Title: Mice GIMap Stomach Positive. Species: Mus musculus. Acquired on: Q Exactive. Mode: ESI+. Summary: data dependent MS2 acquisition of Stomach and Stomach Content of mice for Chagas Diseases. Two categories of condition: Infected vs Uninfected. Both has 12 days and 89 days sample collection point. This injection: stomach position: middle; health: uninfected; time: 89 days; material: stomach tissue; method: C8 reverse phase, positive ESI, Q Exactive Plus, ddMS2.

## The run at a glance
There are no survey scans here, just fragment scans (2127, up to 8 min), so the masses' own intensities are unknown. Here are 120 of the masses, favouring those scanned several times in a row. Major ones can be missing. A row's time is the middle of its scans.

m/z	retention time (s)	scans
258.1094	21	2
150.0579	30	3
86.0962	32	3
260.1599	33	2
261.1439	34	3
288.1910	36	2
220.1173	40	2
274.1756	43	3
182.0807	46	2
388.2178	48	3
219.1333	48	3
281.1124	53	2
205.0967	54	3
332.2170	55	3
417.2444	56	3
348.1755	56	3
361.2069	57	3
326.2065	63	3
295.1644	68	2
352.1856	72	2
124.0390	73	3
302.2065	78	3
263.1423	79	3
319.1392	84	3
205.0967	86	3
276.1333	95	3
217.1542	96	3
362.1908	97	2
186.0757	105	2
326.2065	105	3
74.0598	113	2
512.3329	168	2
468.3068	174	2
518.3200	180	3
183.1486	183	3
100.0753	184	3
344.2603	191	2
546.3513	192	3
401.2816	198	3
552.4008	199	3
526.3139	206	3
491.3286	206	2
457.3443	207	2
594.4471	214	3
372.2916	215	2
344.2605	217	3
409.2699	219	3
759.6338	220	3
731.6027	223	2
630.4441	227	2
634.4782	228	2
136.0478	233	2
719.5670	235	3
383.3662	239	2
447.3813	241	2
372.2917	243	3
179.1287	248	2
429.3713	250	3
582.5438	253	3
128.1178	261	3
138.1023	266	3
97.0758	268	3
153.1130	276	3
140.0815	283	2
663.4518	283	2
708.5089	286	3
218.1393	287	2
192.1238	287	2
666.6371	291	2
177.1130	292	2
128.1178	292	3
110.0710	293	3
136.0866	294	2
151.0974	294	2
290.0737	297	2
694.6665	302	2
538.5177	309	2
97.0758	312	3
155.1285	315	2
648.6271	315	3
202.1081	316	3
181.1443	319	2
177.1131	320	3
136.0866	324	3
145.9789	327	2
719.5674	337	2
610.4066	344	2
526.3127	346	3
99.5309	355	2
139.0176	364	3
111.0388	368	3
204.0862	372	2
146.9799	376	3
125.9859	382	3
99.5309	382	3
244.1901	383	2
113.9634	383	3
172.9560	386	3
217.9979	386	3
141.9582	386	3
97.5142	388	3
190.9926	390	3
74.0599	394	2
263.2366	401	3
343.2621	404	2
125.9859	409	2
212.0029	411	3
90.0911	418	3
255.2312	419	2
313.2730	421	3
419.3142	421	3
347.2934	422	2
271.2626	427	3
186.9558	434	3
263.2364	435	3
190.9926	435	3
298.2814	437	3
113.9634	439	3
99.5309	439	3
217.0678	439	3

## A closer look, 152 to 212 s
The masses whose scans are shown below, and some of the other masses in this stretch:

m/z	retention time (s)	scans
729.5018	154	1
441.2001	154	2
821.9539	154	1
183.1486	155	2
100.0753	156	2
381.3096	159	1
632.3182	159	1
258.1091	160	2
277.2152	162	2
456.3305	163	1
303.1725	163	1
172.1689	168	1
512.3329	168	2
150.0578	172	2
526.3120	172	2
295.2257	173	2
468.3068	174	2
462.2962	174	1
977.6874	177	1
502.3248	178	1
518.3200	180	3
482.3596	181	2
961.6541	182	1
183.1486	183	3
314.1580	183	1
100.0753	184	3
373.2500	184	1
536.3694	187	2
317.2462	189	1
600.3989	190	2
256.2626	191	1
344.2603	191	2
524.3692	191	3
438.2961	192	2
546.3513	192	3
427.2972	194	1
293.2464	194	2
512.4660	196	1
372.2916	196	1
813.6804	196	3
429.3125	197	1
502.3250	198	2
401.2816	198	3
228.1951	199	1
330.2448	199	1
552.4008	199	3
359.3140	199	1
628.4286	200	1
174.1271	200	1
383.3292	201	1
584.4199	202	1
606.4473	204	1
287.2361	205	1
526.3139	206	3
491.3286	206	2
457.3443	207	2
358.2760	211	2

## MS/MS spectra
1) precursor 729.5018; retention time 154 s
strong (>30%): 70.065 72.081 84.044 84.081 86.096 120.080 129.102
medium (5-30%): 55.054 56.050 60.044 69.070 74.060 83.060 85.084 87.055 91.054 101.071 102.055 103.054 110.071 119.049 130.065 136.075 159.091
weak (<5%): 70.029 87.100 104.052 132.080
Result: Candidate ion formulas, none certain: C42H69N2O8+ 0.28. Low-mass fragments fit 159.091 C10H11N2+, 136.075 C8H10NO+, 130.065 C9H8N+, 129.102 C6H13N2O+, 120.080 C8H10N+, 110.071 C5H8N3+, 103.054 C8H7+, 102.055 C4H8NO2+, 101.071 C4H9N2O+, 91.054 C7H7+, 87.055 C3H7N2O+, 86.096 C5H12N+, 84.081 C5H10N+, 84.044 C4H6NO+, 83.060 C4H7N2+, 74.060 C3H8NO+, 72.081 C4H10N+, 70.065 C4H8N+, 69.070 C5H9+, 60.044 C2H6NO+, 56.050 C3H6N+, 55.054 C4H7+. Often a marker: 136.075 (tyrosine immonium), 120.080 (phenylalanine immonium), 110.071 (histidine immonium); isomers are possible.

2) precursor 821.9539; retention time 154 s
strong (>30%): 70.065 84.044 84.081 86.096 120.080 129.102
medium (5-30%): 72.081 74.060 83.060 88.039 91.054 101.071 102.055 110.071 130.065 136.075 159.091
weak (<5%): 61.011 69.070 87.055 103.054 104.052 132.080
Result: Low-mass fragments fit 159.091 C10H11N2+, 136.075 C8H10NO+, 130.065 C9H8N+, 129.102 C6H13N2O+, 120.080 C8H10N+, 110.071 C5H8N3+, 102.055 C4H8NO2+, 101.071 C4H9N2O+, 91.054 C7H7+, 88.039 C3H6NO2+, 86.096 C5H12N+, 84.081 C5H10N+, 84.044 C4H6NO+, 83.060 C4H7N2+, 74.060 C3H8NO+, 72.081 C4H10N+, 70.065 C4H8N+. Often a marker: 136.075 (tyrosine immonium), 120.080 (phenylalanine immonium), 110.071 (histidine immonium); isomers are possible.

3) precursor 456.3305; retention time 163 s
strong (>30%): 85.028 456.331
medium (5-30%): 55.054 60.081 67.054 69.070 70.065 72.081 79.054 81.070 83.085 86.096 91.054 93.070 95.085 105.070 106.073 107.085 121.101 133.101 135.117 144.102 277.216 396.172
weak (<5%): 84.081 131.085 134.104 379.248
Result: [M+H]+ of CAR 18:2;O2, C25H45NO6 (rule-based lipid annotation).
Annotated peaks: m/z 456.331 precursor; m/z 379.248 C22H35O5+; m/z 277.216 C18H29O2+; m/z 144.102 C7H14NO2+; m/z 135.117 C10H15+; m/z 133.101 C10H13+; m/z 131.085 C10H11+; m/z 121.101 C9H13+; m/z 107.085 C8H11+; m/z 105.070 C8H9+; m/z 95.085 C7H11+; m/z 93.070 C7H9+; m/z 91.054 C7H7+; m/z 86.096 C5H12N+; m/z 85.028 C4H5O2+; m/z 84.081 C5H10N+; m/z 83.085 C6H11+; m/z 81.070 C6H9+; m/z 79.054 C6H7+; m/z 72.081 C4H10N+; m/z 70.065 C4H8N+; m/z 69.070 C5H9+; m/z 67.054 C5H7+; m/z 60.081 C3H10N+; m/z 55.054 C4H7+

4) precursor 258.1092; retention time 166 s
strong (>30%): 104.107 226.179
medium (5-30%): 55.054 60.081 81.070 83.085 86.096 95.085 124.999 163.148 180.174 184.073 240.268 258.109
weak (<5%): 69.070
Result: Low-mass fragments fit 104.107 C5H14NO+, 95.085 C7H11+, 86.096 C5H12N+, 83.085 C6H11+, 81.070 C6H9+, 60.081 C3H10N+, 55.054 C4H7+. Often a marker: 104.107 (choline); isomers are possible.

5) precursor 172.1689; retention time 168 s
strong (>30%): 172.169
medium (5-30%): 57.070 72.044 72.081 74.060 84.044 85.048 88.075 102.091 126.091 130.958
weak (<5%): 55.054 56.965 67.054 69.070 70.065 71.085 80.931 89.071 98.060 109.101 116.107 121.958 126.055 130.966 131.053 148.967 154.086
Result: Ion C10H22NO+, likely [M+H]+ of C10H21NO; structure open.
Annotated peaks: m/z 172.169 precursor; m/z 116.107 C6H14NO+ (loss of C4H8); m/z 109.101 C8H13+; m/z 102.091 C5H12NO+ (loss of C5H10); m/z 88.075 C4H10NO+ (loss of C6H12); m/z 74.060 C3H8NO+ (loss of C7H14); m/z 72.081 C4H10N+; m/z 72.044 C3H6NO+; m/z 71.085 C5H11+; m/z 70.065 C4H8N+; m/z 69.070 C5H9+; m/z 67.054 C5H7+; m/z 57.070 C4H9+; m/z 55.054 C4H7+
Structure candidates for C10H21NO [M+H]+, most likely first: Decanamide, CCCCCCCCCC(N)=O (0.23); something else (0.77)

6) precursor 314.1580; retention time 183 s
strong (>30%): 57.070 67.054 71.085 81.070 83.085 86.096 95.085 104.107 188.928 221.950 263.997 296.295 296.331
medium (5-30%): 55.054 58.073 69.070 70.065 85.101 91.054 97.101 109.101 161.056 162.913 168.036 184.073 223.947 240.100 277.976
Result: Candidate ion formulas, none certain: C15H24NO6+ 0.10. Low-mass fragments fit 109.101 C8H13+, 104.107 C5H14NO+, 97.101 C7H13+, 95.085 C7H11+, 91.054 C7H7+, 86.096 C5H12N+, 85.101 C6H13+, 83.085 C6H11+, 81.070 C6H9+, 71.085 C5H11+, 70.065 C4H8N+, 69.070 C5H9+, 67.054 C5H7+, 57.070 C4H9+, 55.054 C4H7+. Often a marker: 104.107 (choline); isomers are possible.

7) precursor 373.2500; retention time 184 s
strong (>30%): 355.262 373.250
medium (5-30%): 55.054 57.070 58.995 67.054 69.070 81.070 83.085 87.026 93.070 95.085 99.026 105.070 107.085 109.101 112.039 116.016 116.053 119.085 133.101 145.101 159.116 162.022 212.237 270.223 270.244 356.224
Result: Precursor loses NH3 to 356.224. Low-mass fragments fit 159.116 C12H15+, 145.101 C11H13+, 133.101 C10H13+, 119.085 C9H11+, 112.039 C5H6NO2+, 109.101 C8H13+, 107.085 C8H11+, 105.070 C8H9+, 95.085 C7H11+, 93.070 C7H9+, 83.085 C6H11+, 81.070 C6H9+, 69.070 C5H9+, 67.054 C5H7+, 57.070 C4H9+, 55.054 C4H7+.

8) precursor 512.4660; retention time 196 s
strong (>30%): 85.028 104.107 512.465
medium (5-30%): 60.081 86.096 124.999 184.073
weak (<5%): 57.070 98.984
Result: Fragments are those of a acylcarnitine. Mass fits CAR 24:0, C31H61NO4, as [M+H]+.
Annotated peaks: m/z 512.465 precursor; m/z 104.107 C5H14NO+; m/z 86.096 C5H12N+; m/z 85.028 C4H5O2+; m/z 60.081 C3H10N+; m/z 57.070 C4H9+

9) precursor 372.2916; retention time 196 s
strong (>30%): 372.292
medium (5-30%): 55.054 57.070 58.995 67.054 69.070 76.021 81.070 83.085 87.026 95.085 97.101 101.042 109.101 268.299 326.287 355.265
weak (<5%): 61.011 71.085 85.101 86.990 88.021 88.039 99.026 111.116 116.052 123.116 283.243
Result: Ion C21H42NO2S+, likely [M+H]+ of C21H41NO2S; structure open. Class: Carboxylic acids and derivatives.
Annotated peaks: m/z 372.292 precursor; m/z 355.265 C21H39O2S+ (loss of NH3); m/z 326.287 C20H40NS+ (loss of CH2O2); m/z 268.299 C18H38N+; m/z 123.116 C9H15+; m/z 116.052 C5H10NS+; m/z 111.116 C8H15+; m/z 109.101 C8H13+; m/z 101.042 C5H9S+; m/z 99.026 C5H7S+; m/z 97.101 C7H13+; m/z 95.085 C7H11+; m/z 88.039 C3H6NO2+; m/z 88.021 C3H6NS+; m/z 87.026 C4H7S+; m/z 86.990 C3H3OS+; m/z 85.101 C6H13+; m/z 83.085 C6H11+; m/z 81.070 C6H9+; m/z 76.021 C2H6NS+; m/z 71.085 C5H11+; m/z 69.070 C5H9+; m/z 67.054 C5H7+; m/z 61.011 C2H5S+; m/z 58.995 C2H3S+; m/z 57.070 C4H9+; m/z 55.054 C4H7+
Structure candidates for C21H41NO2S [M+H]+, most likely first: CCCCCCCCCCCCCCCCCC1NC(C(=O)O)CS1 (in silico) (0.20); something else (0.80)

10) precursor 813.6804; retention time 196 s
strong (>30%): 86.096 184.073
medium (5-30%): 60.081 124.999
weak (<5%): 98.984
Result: Lipid: SM 42:2;O2 (C47H93N2O6P, [M+H]+). Only the total of carbons and double bonds is known.
Annotated peaks: m/z 184.073 C5H15NO4P+; m/z 124.999 C2H6O4P+; m/z 98.984 H4O4P+; m/z 86.096 C5H12N+; m/z 60.081 C3H10N+

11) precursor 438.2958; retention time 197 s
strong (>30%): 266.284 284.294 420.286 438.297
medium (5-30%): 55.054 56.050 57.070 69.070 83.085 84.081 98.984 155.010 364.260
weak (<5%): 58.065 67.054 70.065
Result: [M+H]+ of C21H44NO6P. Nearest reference: LPE O-16:1; the fit is partial. Compound class: ether lysophosphatidylethanolamine.
Annotated peaks: m/z 438.297 precursor; m/z 420.286 C21H43NO5P+ (loss of H2O); m/z 364.260 C18H39NO4P+ (loss of C3H6O2); m/z 284.294 C18H38NO+; m/z 266.284 C18H36N+; m/z 155.010 C3H8O5P+; m/z 98.984 H4O4P+; m/z 84.081 C5H10N+; m/z 83.085 C6H11+

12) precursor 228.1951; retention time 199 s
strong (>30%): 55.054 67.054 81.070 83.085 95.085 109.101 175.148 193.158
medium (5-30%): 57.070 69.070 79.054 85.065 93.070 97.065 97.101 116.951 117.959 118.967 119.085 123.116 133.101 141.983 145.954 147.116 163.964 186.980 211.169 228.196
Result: Composition C13H26NO2+; not identified further.
Annotated peaks: m/z 228.196 precursor; m/z 211.169 C13H23O2+ (loss of NH3); m/z 193.158 C13H21O+ (loss of H2O + NH3); m/z 175.148 C13H19+ (loss of 2 H2O + NH3); m/z 147.116 C11H15+; m/z 133.101 C10H13+; m/z 123.116 C9H15+; m/z 119.085 C9H11+; m/z 109.101 C8H13+; m/z 97.101 C7H13+; m/z 97.065 C6H9O+; m/z 95.085 C7H11+; m/z 93.070 C7H9+; m/z 85.065 C5H9O+; m/z 83.085 C6H11+; m/z 81.070 C6H9+; m/z 79.054 C6H7+; m/z 69.070 C5H9+; m/z 67.054 C5H7+; m/z 57.070 C4H9+; m/z 55.054 C4H7+

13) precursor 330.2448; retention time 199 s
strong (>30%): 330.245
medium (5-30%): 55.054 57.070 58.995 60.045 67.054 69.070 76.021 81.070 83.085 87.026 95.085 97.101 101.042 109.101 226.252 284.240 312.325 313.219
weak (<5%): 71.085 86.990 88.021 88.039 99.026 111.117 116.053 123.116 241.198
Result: Ion C18H36NO2S+, likely [M+H]+ of C18H35NO2S; structure open. Class: Carboxylic acids and derivatives.
Annotated peaks: m/z 330.245 precursor; m/z 313.219 C18H33O2S+ (loss of NH3); m/z 284.240 C17H34NS+ (loss of CH2O2); m/z 241.198 C15H29S+ (loss of C3H7NO2); m/z 226.252 C15H32N+; m/z 123.116 C9H15+; m/z 116.053 C5H10NS+; m/z 111.117 C8H15+; m/z 109.101 C8H13+; m/z 101.042 C5H9S+; m/z 99.026 C5H7S+; m/z 97.101 C7H13+; m/z 95.085 C7H11+; m/z 88.039 C3H6NO2+; m/z 88.021 C3H6NS+; m/z 87.026 C4H7S+; m/z 86.990 C3H3OS+; m/z 83.085 C6H11+; m/z 81.070 C6H9+; m/z 76.021 C2H6NS+; m/z 71.085 C5H11+; m/z 69.070 C5H9+; m/z 67.054 C5H7+; m/z 60.045 C2H6NO+; m/z 58.995 C2H3S+; m/z 57.070 C4H9+; m/z 55.054 C4H7+
Structure candidates for C18H35NO2S [M+H]+, most likely first: CCCCCCCCCCCCCCC1NC(C(=O)O)CS1 (in silico) (0.21); something else (0.79)

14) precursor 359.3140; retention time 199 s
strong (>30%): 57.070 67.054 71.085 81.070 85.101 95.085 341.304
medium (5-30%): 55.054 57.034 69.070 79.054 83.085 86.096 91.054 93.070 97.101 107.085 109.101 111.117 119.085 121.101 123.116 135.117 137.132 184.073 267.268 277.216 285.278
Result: Ion C21H43O4+, likely [M+H]+ of C21H42O4; structure open. Class: Glycerolipids.
Annotated peaks: m/z 341.304 C21H41O3+ (loss of H2O); m/z 285.278 C18H37O2+ (loss of C3H6O2); m/z 267.268 C18H35O+ (loss of C3H8O3); m/z 137.132 C10H17+; m/z 135.117 C10H15+; m/z 123.116 C9H15+; m/z 121.101 C9H13+; m/z 119.085 C9H11+; m/z 111.117 C8H15+; m/z 109.101 C8H13+; m/z 107.085 C8H11+; m/z 97.101 C7H13+; m/z 95.085 C7H11+; m/z 93.070 C7H9+; m/z 91.054 C7H7+; m/z 85.101 C6H13+; m/z 83.085 C6H11+; m/z 81.070 C6H9+; m/z 79.054 C6H7+; m/z 71.085 C5H11+; m/z 69.070 C5H9+; m/z 67.054 C5H7+; m/z 57.070 C4H9+; m/z 57.034 C3H5O+; m/z 55.054 C4H7+

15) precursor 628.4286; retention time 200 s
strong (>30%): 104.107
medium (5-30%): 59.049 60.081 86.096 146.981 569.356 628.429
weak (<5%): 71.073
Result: [M+Na]+ of LPC 24:1, C32H64NO7P.
Annotated peaks: m/z 628.429 precursor; m/z 569.356 C29H55NaO7P+ (loss of C3H9N); m/z 146.981 C2H5NaO4P+; m/z 104.107 C5H14NO+; m/z 86.096 C5H12N+; m/z 60.081 C3H10N+; m/z 59.049 C3H7O+

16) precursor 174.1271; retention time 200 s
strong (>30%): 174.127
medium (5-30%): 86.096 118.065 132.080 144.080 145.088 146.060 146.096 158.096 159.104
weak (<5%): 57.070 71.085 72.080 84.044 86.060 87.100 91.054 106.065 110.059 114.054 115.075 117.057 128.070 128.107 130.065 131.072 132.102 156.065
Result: Composition C12H16N+; not identified further.
Annotated peaks: m/z 174.127 precursor; m/z 159.104 C11H13N+•; m/z 158.096 C11H12N+ (loss of CH4); m/z 146.096 C10H12N+ (loss of C2H4); m/z 145.088 C10H11N+•; m/z 144.080 C10H10N+ (loss of C2H6); m/z 132.080 C9H10N+ (loss of C3H6); m/z 131.072 C9H9N+•; m/z 130.065 C9H8N+ (loss of C3H8); m/z 118.065 C8H8N+ (loss of C4H8); m/z 106.065 C7H8N+ (loss of C5H8); m/z 91.054 C7H7+ (loss of C5H9N); m/z 86.096 C5H12N+ (loss of C7H4); m/z 72.080 C4H10N+; m/z 71.085 C5H11+; m/z 57.070 C4H9+
Structure candidates, most likely first: 2,2,4-Trimethyl-1,2-dihydroquinoline, CC1=CC(C)(C)Nc2ccccc21 as [M+H]+ (0.15); 2-(1,2,3,4-tetrahydroquinolin-2-yl)propan-2-ol, CC(C)(O)C1CCc2ccccc2N1 as [M+H-H2O]+ (0.04); something else (0.81)

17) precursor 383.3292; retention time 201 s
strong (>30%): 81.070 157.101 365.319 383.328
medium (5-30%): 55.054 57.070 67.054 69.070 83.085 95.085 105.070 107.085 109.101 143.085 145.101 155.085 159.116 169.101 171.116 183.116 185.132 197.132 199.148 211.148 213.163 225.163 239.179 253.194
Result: Composition C27H43O+; not identified further. Class: Steroids and steroid derivatives.
Annotated peaks: m/z 383.328 precursor; m/z 365.319 C27H41+ (loss of H2O); m/z 253.194 C19H25+; m/z 239.179 C18H23+; m/z 225.163 C17H21+; m/z 213.163 C16H21+; m/z 211.148 C16H19+; m/z 199.148 C15H19+; m/z 197.132 C15H17+; m/z 185.132 C14H17+; m/z 183.116 C14H15+; m/z 171.116 C13H15+; m/z 169.101 C13H13+; m/z 159.116 C12H15+; m/z 157.101 C12H13+; m/z 155.085 C12H11+; m/z 145.101 C11H13+; m/z 143.085 C11H11+; m/z 109.101 C8H13+; m/z 107.085 C8H11+; m/z 105.070 C8H9+; m/z 95.085 C7H11+; m/z 83.085 C6H11+; m/z 81.070 C6H9+; m/z 69.070 C5H9+; m/z 67.054 C5H7+; m/z 57.070 C4H9+; m/z 55.054 C4H7+

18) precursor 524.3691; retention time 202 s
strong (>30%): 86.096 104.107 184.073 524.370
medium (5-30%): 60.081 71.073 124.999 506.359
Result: Fragments are those of a lysophosphatidylcholine. Mass fits LPC 18:0, C26H54NO7P, as [M+H]+.
Annotated peaks: m/z 524.370 precursor; m/z 506.359 C26H53NO6P+ (loss of H2O); m/z 184.073 C5H15NO4P+; m/z 124.999 C2H6O4P+; m/z 104.107 C5H14NO+; m/z 86.096 C5H12N+; m/z 60.081 C3H10N+

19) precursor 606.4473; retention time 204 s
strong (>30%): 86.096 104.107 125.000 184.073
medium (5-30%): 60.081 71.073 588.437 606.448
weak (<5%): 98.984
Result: Elutes with scan 15, and the two masses fit one molecule, C32H64NO7P, as [M+Na]+ there and [M+H]+ here. Fragments are those of a lysophosphatidylcholine. Mass fits LPC 24:1, C32H64NO7P, as [M+H]+.
Annotated peaks: m/z 606.448 precursor; m/z 588.437 C32H63NO6P+ (loss of H2O); m/z 184.073 C5H15NO4P+; m/z 125.000 C2H6O4P+; m/z 104.107 C5H14NO+; m/z 98.984 H4O4P+; m/z 86.096 C5H12N+; m/z 60.081 C3H10N+

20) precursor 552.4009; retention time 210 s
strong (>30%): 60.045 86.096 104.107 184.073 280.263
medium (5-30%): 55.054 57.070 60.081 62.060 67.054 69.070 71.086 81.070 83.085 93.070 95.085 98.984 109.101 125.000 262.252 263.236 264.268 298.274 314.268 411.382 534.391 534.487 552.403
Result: Composition C28H59NO7P+; not identified further. Class: Glycerophospholipids.
Annotated peaks: m/z 552.403 precursor; m/z 534.391 C28H57NO6P+ (loss of H2O); m/z 411.382 C26H51O3+; m/z 314.268 C18H36NO3+; m/z 298.274 C18H36NO2+; m/z 280.263 C18H34NO+; m/z 264.268 C18H34N+; m/z 263.236 C18H31O+; m/z 262.252 C18H32N+; m/z 184.073 C5H15NO4P+; m/z 125.000 C2H6O4P+; m/z 109.101 C8H13+; m/z 104.107 C5H14NO+; m/z 98.984 H4O4P+; m/z 95.085 C7H11+; m/z 93.070 C7H9+; m/z 86.096 C5H12N+; m/z 83.085 C6H11+; m/z 81.070 C6H9+; m/z 71.086 C5H11+; m/z 69.070 C5H9+; m/z 67.054 C5H7+; m/z 62.060 C2H8NO+; m/z 60.081 C3H10N+; m/z 60.045 C2H6NO+; m/z 57.070 C4H9+; m/z 55.054 C4H7+

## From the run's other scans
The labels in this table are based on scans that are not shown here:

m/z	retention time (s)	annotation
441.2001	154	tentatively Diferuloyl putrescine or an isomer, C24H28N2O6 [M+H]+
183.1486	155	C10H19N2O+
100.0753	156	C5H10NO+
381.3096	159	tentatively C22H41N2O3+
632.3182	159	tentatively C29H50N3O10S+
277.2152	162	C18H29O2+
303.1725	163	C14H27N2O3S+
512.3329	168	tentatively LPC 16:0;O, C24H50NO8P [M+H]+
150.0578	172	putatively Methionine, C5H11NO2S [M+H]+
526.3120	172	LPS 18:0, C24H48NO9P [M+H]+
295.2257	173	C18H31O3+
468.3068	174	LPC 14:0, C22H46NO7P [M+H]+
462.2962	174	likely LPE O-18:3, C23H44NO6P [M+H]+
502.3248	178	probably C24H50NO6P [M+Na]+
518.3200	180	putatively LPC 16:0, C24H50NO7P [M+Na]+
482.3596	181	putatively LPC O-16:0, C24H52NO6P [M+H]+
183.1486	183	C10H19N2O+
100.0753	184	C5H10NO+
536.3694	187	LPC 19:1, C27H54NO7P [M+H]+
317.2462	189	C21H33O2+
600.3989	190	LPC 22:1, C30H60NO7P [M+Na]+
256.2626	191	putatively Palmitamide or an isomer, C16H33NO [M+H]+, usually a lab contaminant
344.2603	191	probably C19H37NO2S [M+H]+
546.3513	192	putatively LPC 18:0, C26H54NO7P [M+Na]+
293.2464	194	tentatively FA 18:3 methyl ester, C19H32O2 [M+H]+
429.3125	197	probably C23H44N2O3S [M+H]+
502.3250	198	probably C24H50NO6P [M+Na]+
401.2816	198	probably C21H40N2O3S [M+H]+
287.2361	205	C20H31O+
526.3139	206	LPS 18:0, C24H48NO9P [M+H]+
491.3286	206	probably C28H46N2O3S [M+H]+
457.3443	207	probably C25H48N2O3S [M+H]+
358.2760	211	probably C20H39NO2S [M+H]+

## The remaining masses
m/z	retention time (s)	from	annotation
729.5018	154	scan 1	unlabelled
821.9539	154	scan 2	unlabelled
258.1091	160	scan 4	unlabelled
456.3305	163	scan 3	CAR 18:2;O2, C25H45NO6 [M+H]+
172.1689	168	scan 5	probably C10H21NO [M+H]+
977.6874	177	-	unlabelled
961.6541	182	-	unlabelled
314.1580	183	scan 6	unlabelled
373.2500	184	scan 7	unlabelled
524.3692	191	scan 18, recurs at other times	LPC 18:0, C26H54NO7P [M+H]+ (perhaps background, or a peak's tail)
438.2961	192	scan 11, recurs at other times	tentatively LPE O-16:1 or an isomer, C21H44NO6P [M+H]+ (perhaps background, or a peak's tail)
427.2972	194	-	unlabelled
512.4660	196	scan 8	CAR 24:0, C31H61NO4 [M+H]+
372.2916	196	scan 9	probably C21H41NO2S [M+H]+
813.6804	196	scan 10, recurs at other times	SM 42:2;O2, C47H93N2O6P [M+H]+ (perhaps background, or a peak's tail)
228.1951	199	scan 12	C13H26NO2+
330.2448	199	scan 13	probably C18H35NO2S [M+H]+
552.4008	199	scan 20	C28H59NO7P+
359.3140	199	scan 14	probably C21H42O4 [M+H]+
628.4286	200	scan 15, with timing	probably [M+Na]+ of the molecule that gives 606.4473 (LPC 24:1)
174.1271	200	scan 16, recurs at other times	C12H16N+ (perhaps background, or a peak's tail)
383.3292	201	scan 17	C27H43O+
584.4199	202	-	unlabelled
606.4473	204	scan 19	LPC 24:1, C32H64NO7P [M+H]+

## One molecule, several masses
- At 204 s, 2 masses probably come from one molecule, LPC 24:1 (C32H64NO7P): 606.4473 [M+H]+ and 628.4286 [M+Na]+.